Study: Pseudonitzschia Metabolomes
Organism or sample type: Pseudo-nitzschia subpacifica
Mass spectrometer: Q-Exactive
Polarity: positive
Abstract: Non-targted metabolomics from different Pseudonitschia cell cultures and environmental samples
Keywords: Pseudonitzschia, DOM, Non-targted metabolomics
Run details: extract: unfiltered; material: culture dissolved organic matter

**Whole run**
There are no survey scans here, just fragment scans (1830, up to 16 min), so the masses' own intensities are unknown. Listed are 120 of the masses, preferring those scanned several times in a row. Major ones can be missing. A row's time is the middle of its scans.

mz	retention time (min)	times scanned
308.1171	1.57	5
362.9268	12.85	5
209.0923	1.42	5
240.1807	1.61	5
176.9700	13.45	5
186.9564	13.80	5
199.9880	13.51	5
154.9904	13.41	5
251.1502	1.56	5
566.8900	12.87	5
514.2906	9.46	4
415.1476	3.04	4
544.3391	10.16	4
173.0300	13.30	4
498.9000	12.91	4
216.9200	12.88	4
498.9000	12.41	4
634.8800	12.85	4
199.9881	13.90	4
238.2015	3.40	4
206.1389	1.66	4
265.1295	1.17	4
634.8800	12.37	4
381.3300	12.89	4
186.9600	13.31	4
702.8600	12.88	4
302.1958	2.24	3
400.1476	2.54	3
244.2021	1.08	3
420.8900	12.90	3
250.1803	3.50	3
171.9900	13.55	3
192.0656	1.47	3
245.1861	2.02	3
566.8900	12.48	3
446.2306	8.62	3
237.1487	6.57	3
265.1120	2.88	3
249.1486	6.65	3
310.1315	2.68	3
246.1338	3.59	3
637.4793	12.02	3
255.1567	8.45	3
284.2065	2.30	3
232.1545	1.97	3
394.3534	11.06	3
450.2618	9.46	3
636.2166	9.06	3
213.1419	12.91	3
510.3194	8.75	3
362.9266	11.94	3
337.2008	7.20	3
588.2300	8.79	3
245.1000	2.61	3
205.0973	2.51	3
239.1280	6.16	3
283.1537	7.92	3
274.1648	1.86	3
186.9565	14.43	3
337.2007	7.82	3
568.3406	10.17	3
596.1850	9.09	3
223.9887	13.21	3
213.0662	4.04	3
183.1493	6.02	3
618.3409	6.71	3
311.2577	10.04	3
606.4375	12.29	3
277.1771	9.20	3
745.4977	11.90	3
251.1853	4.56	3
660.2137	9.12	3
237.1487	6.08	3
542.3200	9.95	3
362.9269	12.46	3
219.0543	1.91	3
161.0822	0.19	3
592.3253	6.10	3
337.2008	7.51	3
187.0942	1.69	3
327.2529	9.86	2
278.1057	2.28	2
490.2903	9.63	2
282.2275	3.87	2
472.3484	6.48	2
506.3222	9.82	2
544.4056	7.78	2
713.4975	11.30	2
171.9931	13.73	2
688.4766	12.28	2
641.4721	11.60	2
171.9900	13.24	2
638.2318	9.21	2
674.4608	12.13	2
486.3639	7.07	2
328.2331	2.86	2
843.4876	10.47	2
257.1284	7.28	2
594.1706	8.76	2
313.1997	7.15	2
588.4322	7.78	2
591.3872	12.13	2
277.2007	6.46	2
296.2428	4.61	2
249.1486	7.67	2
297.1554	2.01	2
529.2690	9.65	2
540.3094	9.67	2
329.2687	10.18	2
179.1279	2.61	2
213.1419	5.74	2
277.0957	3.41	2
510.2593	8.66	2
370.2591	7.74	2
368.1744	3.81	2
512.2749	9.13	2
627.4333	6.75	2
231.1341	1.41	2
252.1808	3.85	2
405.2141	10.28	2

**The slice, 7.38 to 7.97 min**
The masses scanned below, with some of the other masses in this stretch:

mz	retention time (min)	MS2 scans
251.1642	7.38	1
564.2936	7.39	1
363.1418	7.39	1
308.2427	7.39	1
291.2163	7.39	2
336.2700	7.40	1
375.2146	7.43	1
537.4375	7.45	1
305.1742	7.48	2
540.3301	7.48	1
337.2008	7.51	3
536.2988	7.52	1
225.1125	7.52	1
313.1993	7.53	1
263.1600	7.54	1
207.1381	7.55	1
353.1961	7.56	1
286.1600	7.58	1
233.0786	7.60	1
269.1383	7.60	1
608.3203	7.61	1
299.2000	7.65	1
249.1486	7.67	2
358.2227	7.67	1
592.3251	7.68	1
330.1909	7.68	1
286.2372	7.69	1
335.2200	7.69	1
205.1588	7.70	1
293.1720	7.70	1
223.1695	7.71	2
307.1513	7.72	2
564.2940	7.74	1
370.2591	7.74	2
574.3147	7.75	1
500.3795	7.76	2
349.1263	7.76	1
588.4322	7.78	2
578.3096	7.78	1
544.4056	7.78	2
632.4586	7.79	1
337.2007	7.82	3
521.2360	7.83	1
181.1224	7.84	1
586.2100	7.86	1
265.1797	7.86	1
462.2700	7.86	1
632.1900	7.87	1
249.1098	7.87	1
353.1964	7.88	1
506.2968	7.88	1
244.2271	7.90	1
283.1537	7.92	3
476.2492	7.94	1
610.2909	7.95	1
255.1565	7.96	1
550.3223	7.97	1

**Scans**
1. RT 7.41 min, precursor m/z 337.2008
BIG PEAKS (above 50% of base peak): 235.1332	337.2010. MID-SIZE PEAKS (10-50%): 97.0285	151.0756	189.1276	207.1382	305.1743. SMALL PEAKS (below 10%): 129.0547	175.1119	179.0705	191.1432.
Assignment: Ion formula C19H29O5+; adduct and structure open.
Peak formulas, by exact mass: 97.0285 = C5H5O2+ | 129.0547 = C6H9O3+ | 151.0756 = C9H11O2+ | 175.1119 = C12H15O+ | 179.0705 = C10H11O3+ | 189.1276 = C13H17O+ | 191.1432 = C13H19O+ | 207.1382 = C13H19O2+ | 235.1332 = C14H19O3+ | 305.1743 = C18H25O4+ | 337.2010 = C19H29O5+ (precursor)

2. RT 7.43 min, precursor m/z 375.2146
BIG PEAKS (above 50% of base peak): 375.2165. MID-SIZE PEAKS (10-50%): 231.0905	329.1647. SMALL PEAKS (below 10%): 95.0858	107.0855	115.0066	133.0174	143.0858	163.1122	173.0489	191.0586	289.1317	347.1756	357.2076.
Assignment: By mass alone: 163.1122 C11H15O+, 143.0858 C11H11+, 107.0855 C8H11+, 95.0858 C7H11+.

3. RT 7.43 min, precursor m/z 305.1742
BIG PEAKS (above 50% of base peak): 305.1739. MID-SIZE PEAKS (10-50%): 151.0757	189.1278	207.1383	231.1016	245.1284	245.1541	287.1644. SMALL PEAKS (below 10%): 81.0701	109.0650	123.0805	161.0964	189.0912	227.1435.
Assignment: Ion formula C18H25O4+; adduct and structure open.
Peak formulas, by exact mass: 81.0701 = C6H9+ | 109.0650 = C7H9O+ | 123.0805 = C8H11O+ | 151.0757 = C9H11O2+ | 161.0964 = C11H13O+ | 189.0912 = C12H13O2+ | 189.1278 = C13H17O+ | 207.1383 = C13H19O2+ | 227.1435 = C16H19O+ | 231.1016 = C14H15O3+ | 245.1541 = C16H21O2+ | 287.1644 = C18H23O3+ | 305.1739 = C18H25O4+ (precursor)

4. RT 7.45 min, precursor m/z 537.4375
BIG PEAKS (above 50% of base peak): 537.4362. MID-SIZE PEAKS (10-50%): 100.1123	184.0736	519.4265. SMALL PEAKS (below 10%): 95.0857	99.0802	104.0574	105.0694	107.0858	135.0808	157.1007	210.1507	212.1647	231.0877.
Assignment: Neutral losses: H2O to 519.4265. By mass alone: 135.0808 C9H11O+, 107.0858 C8H11+, 100.1123 C6H14N+, 99.0802 C6H11O+, 95.0857 C7H11+.

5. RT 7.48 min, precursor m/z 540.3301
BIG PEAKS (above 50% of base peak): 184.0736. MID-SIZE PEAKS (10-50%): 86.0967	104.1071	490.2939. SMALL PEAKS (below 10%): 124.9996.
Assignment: C25H51NO9P+; most likely C25H50NO9P as [M+H]+. No structure assigned. Class: Glycerophospholipids.
Peak formulas, by exact mass: 86.0967 = C5H12N+ | 104.1071 = C5H14NO+ | 124.9996 = C2H6O4P+ | 184.0736 = C5H15NO4P+ | 490.2939 = C24H45NO7P+

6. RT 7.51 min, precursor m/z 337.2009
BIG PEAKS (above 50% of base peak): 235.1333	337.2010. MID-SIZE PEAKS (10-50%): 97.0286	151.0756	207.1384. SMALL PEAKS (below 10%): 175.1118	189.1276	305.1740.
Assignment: C19H29O5+; most likely C19H28O5 as [M+H]+. No structure assigned.
Peak formulas, by exact mass: 97.0286 = C5H5O2+ | 151.0756 = C9H11O2+ | 175.1118 = C12H15O+ | 189.1276 = C13H17O+ | 207.1384 = C13H19O2+ | 235.1333 = C14H19O3+ | 337.2010 = C19H29O5+ (precursor)

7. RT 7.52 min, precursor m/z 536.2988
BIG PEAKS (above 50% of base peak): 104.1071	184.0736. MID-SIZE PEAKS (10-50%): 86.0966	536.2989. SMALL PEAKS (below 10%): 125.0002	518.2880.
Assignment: Ranked ion formulas (unconfirmed): C25H47NO9P+ 0.75; C30H43NNaO6+ 0.16. Top candidate: [M+H]+ of C25H46NO9P. Under C25H47NO9P+: fragments: 518.2880 C25H45NO8P+, 184.0736 C5H15NO4P+, 125.0002 C2H6O4P+, 104.1071 C5H14NO+, 86.0966 C5H12N+.

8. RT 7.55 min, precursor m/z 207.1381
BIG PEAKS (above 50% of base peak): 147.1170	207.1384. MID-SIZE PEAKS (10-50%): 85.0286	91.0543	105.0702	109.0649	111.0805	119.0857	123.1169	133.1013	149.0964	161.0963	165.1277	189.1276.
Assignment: Ion formula C13H19O2+; adduct and structure open.
Peak formulas, by exact mass: 85.0286 = C4H5O2+ | 91.0543 = C7H7+ | 105.0702 = C8H9+ | 109.0649 = C7H9O+ | 111.0805 = C7H11O+ | 119.0857 = C9H11+ | 123.1169 = C9H15+ | 133.1013 = C10H13+ | 147.1170 = C11H15+ | 149.0964 = C10H13O+ | 161.0963 = C11H13O+ | 165.1277 = C11H17O+ | 189.1276 = C13H17O+ | 207.1384 = C13H19O2+ (precursor)

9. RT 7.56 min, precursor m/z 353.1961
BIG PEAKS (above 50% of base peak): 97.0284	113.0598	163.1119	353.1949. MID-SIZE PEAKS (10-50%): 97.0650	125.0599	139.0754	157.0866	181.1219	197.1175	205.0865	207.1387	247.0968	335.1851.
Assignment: Ion formula probably C19H29O6+.
Peak formulas, by exact mass: 97.0284 = C5H5O2+ | 97.0650 = C6H9O+ | 113.0598 = C6H9O2+ | 125.0599 = C7H9O2+ | 139.0754 = C8H11O2+ | 157.0866 = C8H13O3+ | 163.1119 = C11H15O+ | 181.1219 = C11H17O2+ | 197.1175 = C11H17O3+ | 205.0865 = C12H13O3+ | 207.1387 = C13H19O2+ | 335.1851 = C19H27O5+ | 353.1949 = C19H29O6+ (precursor)

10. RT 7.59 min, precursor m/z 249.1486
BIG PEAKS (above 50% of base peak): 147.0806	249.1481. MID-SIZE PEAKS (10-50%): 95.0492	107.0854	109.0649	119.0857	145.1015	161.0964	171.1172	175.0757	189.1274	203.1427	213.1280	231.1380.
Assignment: Ion formula C15H21O3+; adduct and structure open.
Peak formulas, by exact mass: 95.0492 = C6H7O+ | 107.0854 = C8H11+ | 109.0649 = C7H9O+ | 119.0857 = C9H11+ | 145.1015 = C11H13+ | 147.0806 = C10H11O+ | 161.0964 = C11H13O+ | 171.1172 = C13H15+ | 175.0757 = C11H11O2+ | 189.1274 = C13H17O+ | 203.1427 = C14H19O+ | 213.1280 = C15H17O+ | 231.1380 = C15H19O2+ | 249.1481 = C15H21O3+ (precursor)

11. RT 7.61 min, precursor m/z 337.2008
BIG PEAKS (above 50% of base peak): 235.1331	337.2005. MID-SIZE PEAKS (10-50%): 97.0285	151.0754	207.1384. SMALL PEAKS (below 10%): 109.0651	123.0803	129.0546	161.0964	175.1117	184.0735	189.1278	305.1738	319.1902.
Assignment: C19H29O5+; most likely C19H28O5 as [M+H]+. No structure assigned.
Peak formulas, by exact mass: 97.0285 = C5H5O2+ | 109.0651 = C7H9O+ | 123.0803 = C8H11O+ | 129.0546 = C6H9O3+ | 151.0754 = C9H11O2+ | 161.0964 = C11H13O+ | 175.1117 = C12H15O+ | 189.1278 = C13H17O+ | 207.1384 = C13H19O2+ | 235.1331 = C14H19O3+ | 319.1902 = C19H27O4+ | 337.2005 = C19H29O5+ (precursor)

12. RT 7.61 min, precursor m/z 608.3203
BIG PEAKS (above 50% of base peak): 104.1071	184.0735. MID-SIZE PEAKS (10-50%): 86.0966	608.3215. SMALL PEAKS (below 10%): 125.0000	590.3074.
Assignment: By mass alone: 104.1071 C5H14NO+, 86.0966 C5H12N+.

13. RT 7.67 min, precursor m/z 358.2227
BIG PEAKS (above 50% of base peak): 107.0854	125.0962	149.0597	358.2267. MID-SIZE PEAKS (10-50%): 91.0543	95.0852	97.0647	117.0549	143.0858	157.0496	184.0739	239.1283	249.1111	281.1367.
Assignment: Ion formula probably C18H32NO6+.
Peak formulas, by exact mass: 91.0543 = C7H7+ | 95.0852 = C7H11+ | 97.0647 = C6H9O+ | 107.0854 = C8H11+ | 117.0549 = C5H9O3+ | 125.0962 = C8H13O+ | 143.0858 = C11H11+ | 149.0597 = C9H9O2+ | 157.0496 = C7H9O4+ | 239.1283 = C13H19O4+ | 358.2267 = C18H32NO6+ (precursor)

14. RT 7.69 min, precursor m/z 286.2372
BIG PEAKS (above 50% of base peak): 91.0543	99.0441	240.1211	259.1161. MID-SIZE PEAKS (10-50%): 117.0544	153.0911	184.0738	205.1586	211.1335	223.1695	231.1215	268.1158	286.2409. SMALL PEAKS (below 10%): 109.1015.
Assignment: Ion formula probably C16H32NO3+. This scan alone may not settle the call.

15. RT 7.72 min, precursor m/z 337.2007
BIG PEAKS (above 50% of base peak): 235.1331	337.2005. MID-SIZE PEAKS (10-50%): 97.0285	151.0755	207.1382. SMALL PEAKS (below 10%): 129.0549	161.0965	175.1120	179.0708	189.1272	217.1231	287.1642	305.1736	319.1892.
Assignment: C19H29O5+; most likely C19H28O5 as [M+H]+. No structure assigned.
Peak formulas, by exact mass: 97.0285 = C5H5O2+ | 129.0549 = C6H9O3+ | 151.0755 = C9H11O2+ | 161.0965 = C11H13O+ | 175.1120 = C12H15O+ | 179.0708 = C10H11O3+ | 189.1272 = C13H17O+ | 207.1382 = C13H19O2+ | 217.1231 = C14H17O2+ | 235.1331 = C14H19O3+ | 287.1642 = C18H23O3+ | 337.2005 = C19H29O5+ (precursor)

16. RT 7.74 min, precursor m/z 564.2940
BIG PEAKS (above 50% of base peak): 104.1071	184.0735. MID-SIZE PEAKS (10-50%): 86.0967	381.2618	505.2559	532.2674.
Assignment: C26H47NO10P+; most likely C26H46NO10P as [M+H]+. No structure assigned.
Peak formulas, by exact mass: 86.0967 = C5H12N+ | 104.1071 = C5H14NO+ | 184.0735 = C5H15NO4P+ | 505.2559 = C24H42O9P+ | 532.2674 = C25H43NO9P+

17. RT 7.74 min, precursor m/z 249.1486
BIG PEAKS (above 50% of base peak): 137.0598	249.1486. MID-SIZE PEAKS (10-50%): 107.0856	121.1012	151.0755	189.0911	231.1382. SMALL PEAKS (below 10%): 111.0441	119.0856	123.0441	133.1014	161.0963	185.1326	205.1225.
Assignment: C15H21O3+; most likely C15H20O3 as [M+H]+. No structure assigned.
Peak formulas, by exact mass: 107.0856 = C8H11+ | 111.0441 = C6H7O2+ | 119.0856 = C9H11+ | 121.1012 = C9H13+ | 123.0441 = C7H7O2+ | 133.1014 = C10H13+ | 137.0598 = C8H9O2+ | 151.0755 = C9H11O2+ | 161.0963 = C11H13O+ | 185.1326 = C14H17+ | 189.0911 = C12H13O2+ | 205.1225 = C13H17O2+ | 231.1382 = C15H19O2+ | 249.1486 = C15H21O3+ (precursor)

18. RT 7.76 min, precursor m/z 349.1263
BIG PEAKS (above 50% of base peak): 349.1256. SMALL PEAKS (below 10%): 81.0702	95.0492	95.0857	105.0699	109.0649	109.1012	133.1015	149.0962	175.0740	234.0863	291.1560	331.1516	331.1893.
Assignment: Ion formula probably C16H22NaO7+.
Peak formulas, by exact mass: 81.0702 = C6H9+ | 95.0492 = C6H7O+ | 95.0857 = C7H11+ | 105.0699 = C8H9+ | 109.0649 = C7H9O+ | 109.1012 = C8H13+ | 133.1015 = C10H13+ | 149.0962 = C10H13O+ | 175.0740 = C9H12NaO2+ | 234.0863 = C11H15NaO4+• | 349.1256 = C16H22NaO7+ (precursor)

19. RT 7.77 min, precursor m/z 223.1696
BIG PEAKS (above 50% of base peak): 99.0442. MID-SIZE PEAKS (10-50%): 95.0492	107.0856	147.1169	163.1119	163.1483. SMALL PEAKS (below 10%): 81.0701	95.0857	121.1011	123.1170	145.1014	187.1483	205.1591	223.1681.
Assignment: Ion formula C14H23O2+; adduct and structure open.
Peak formulas, by exact mass: 81.0701 = C6H9+ | 95.0492 = C6H7O+ | 95.0857 = C7H11+ | 99.0442 = C5H7O2+ | 107.0856 = C8H11+ | 121.1011 = C9H13+ | 123.1170 = C9H15+ | 145.1014 = C11H13+ | 147.1169 = C11H15+ | 163.1119 = C11H15O+ | 163.1483 = C12H19+ | 187.1483 = C14H19+ | 205.1591 = C14H21O+ | 223.1681 = C14H23O2+ (precursor)

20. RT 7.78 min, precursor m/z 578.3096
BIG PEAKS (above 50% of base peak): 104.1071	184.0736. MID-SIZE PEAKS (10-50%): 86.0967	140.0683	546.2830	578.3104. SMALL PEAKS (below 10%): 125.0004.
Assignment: Neutral losses: CH4O to 546.2830. By mass alone: 104.1071 C5H14NO+, 86.0967 C5H12N+. Ranked ion formulas (unconfirmed): C32H45NNaO7+ 0.47.

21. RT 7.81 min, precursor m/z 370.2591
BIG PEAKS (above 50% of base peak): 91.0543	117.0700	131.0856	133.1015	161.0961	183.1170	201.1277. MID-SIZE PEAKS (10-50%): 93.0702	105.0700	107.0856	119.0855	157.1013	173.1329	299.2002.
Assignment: Ion formula C20H36NO5+; adduct and structure open.
Peak formulas, by exact mass: 91.0543 = C7H7+ | 93.0702 = C7H9+ | 105.0700 = C8H9+ | 107.0856 = C8H11+ | 117.0700 = C9H9+ | 119.0855 = C9H11+ | 131.0856 = C10H11+ | 133.1015 = C10H13+ | 157.1013 = C12H13+ | 161.0961 = C11H13O+ | 173.1329 = C13H17+ | 183.1170 = C14H15+ | 201.1277 = C14H17O+ | 299.2002 = C20H27O2+

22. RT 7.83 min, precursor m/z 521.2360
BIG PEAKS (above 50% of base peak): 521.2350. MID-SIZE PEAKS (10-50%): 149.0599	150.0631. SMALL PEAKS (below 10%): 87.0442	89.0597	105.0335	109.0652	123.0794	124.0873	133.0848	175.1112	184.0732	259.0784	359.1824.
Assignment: By mass alone: 109.0652 C7H9O+, 87.0442 C4H7O2+.

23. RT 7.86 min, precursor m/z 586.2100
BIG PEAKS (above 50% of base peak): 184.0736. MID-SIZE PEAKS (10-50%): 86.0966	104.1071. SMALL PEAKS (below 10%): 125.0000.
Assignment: By mass alone: 104.1071 C5H14NO+, 86.0966 C5H12N+. Ranked ion formulas (unconfirmed): C24H37NNaO14+ 0.13.

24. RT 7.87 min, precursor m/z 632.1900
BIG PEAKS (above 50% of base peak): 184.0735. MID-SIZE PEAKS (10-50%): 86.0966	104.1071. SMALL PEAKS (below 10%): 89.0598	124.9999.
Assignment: By mass alone: 104.1071 C5H14NO+, 89.0598 C4H9O2+, 86.0966 C5H12N+. Ranked ion formulas (unconfirmed): C35H31NNaO9+ 0.25.

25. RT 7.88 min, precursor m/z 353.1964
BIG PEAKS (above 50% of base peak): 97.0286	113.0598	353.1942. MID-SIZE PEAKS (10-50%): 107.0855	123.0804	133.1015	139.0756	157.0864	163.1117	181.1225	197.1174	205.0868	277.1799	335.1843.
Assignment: By mass alone: 163.1117 C11H15O+, 157.0864 C8H13O3+, 139.0756 C8H11O2+, 133.1015 C10H13+, 123.0804 C8H11O+, 113.0598 C6H9O2+, 107.0855 C8H11+, 97.0286 C5H5O2+.

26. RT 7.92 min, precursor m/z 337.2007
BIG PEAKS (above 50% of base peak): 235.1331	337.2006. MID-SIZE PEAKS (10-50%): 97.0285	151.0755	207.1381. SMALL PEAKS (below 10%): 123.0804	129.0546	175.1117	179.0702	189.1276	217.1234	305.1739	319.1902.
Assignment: C19H29O5+; most likely C19H28O5 as [M+H]+. No structure assigned.
Peak formulas, by exact mass: 97.0285 = C5H5O2+ | 123.0804 = C8H11O+ | 129.0546 = C6H9O3+ | 151.0755 = C9H11O2+ | 175.1117 = C12H15O+ | 179.0702 = C10H11O3+ | 189.1276 = C13H17O+ | 207.1381 = C13H19O2+ | 217.1234 = C14H17O2+ | 235.1331 = C14H19O3+ | 319.1902 = C19H27O4+ | 337.2006 = C19H29O5+ (precursor)

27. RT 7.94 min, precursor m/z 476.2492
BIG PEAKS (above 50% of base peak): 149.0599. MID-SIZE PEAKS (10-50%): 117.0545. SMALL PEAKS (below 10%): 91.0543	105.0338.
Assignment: Ion formula probably C22H38NO10+.
Peak formulas, by exact mass: 91.0543 = C7H7+ | 105.0338 = C7H5O+ | 117.0545 = C5H9O3+ | 149.0599 = C9H9O2+

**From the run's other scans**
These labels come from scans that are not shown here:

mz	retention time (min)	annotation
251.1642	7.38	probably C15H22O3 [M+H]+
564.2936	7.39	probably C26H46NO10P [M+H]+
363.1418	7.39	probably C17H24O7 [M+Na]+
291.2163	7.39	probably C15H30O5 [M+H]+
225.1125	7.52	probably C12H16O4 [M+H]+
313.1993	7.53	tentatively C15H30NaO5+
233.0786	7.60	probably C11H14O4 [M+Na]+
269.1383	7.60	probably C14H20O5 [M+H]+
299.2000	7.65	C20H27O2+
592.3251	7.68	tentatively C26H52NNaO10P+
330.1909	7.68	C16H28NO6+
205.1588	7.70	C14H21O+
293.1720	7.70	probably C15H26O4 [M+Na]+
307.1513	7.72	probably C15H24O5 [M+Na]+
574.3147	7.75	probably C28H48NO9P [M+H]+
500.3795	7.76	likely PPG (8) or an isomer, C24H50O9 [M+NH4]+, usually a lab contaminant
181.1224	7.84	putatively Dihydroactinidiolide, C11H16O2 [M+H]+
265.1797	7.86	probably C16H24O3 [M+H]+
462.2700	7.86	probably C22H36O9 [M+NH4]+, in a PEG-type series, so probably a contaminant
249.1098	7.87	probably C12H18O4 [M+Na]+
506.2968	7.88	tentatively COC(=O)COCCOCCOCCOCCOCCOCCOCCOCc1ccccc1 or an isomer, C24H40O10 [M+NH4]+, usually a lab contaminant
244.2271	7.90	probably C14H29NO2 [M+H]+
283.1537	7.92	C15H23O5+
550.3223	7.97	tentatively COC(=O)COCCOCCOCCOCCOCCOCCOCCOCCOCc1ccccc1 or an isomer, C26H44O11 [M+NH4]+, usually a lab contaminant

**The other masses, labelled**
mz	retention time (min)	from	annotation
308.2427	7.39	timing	probably [M+NH4]+ of the molecule that gives 291.2163 (C15H30O5)
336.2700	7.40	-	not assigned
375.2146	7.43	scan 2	not assigned
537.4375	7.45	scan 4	not assigned
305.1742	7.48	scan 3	C18H25O4+
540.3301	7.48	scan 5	probably C25H50NO9P [M+H]+
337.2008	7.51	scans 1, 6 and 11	probably C19H28O5 [M+H]+
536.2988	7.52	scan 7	not assigned
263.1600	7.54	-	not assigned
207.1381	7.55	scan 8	C13H19O2+
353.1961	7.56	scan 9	tentatively C19H29O6+
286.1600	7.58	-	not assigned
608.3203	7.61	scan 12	not assigned
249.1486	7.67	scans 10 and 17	probably C15H20O3 [M+H]+
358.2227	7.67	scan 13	tentatively C18H32NO6+
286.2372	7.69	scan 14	tentatively C16H32NO3+
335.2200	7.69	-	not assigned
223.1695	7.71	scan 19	C14H23O2+
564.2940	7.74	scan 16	probably C26H46NO10P [M+H]+
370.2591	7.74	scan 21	C20H36NO5+
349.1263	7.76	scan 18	tentatively C16H22NaO7+
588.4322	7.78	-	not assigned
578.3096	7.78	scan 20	not assigned
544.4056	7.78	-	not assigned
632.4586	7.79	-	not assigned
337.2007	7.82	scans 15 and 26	probably C19H28O5 [M+H]+
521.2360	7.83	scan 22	not assigned
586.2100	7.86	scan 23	not assigned
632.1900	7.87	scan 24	not assigned
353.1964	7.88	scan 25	not assigned
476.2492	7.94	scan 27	tentatively C22H38NO10+
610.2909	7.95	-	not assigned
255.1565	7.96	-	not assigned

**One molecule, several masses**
- At 7.39 min, 2 masses probably come from one molecule, C15H30O5: 291.2163 [M+H]+ and 308.2427 [M+NH4]+.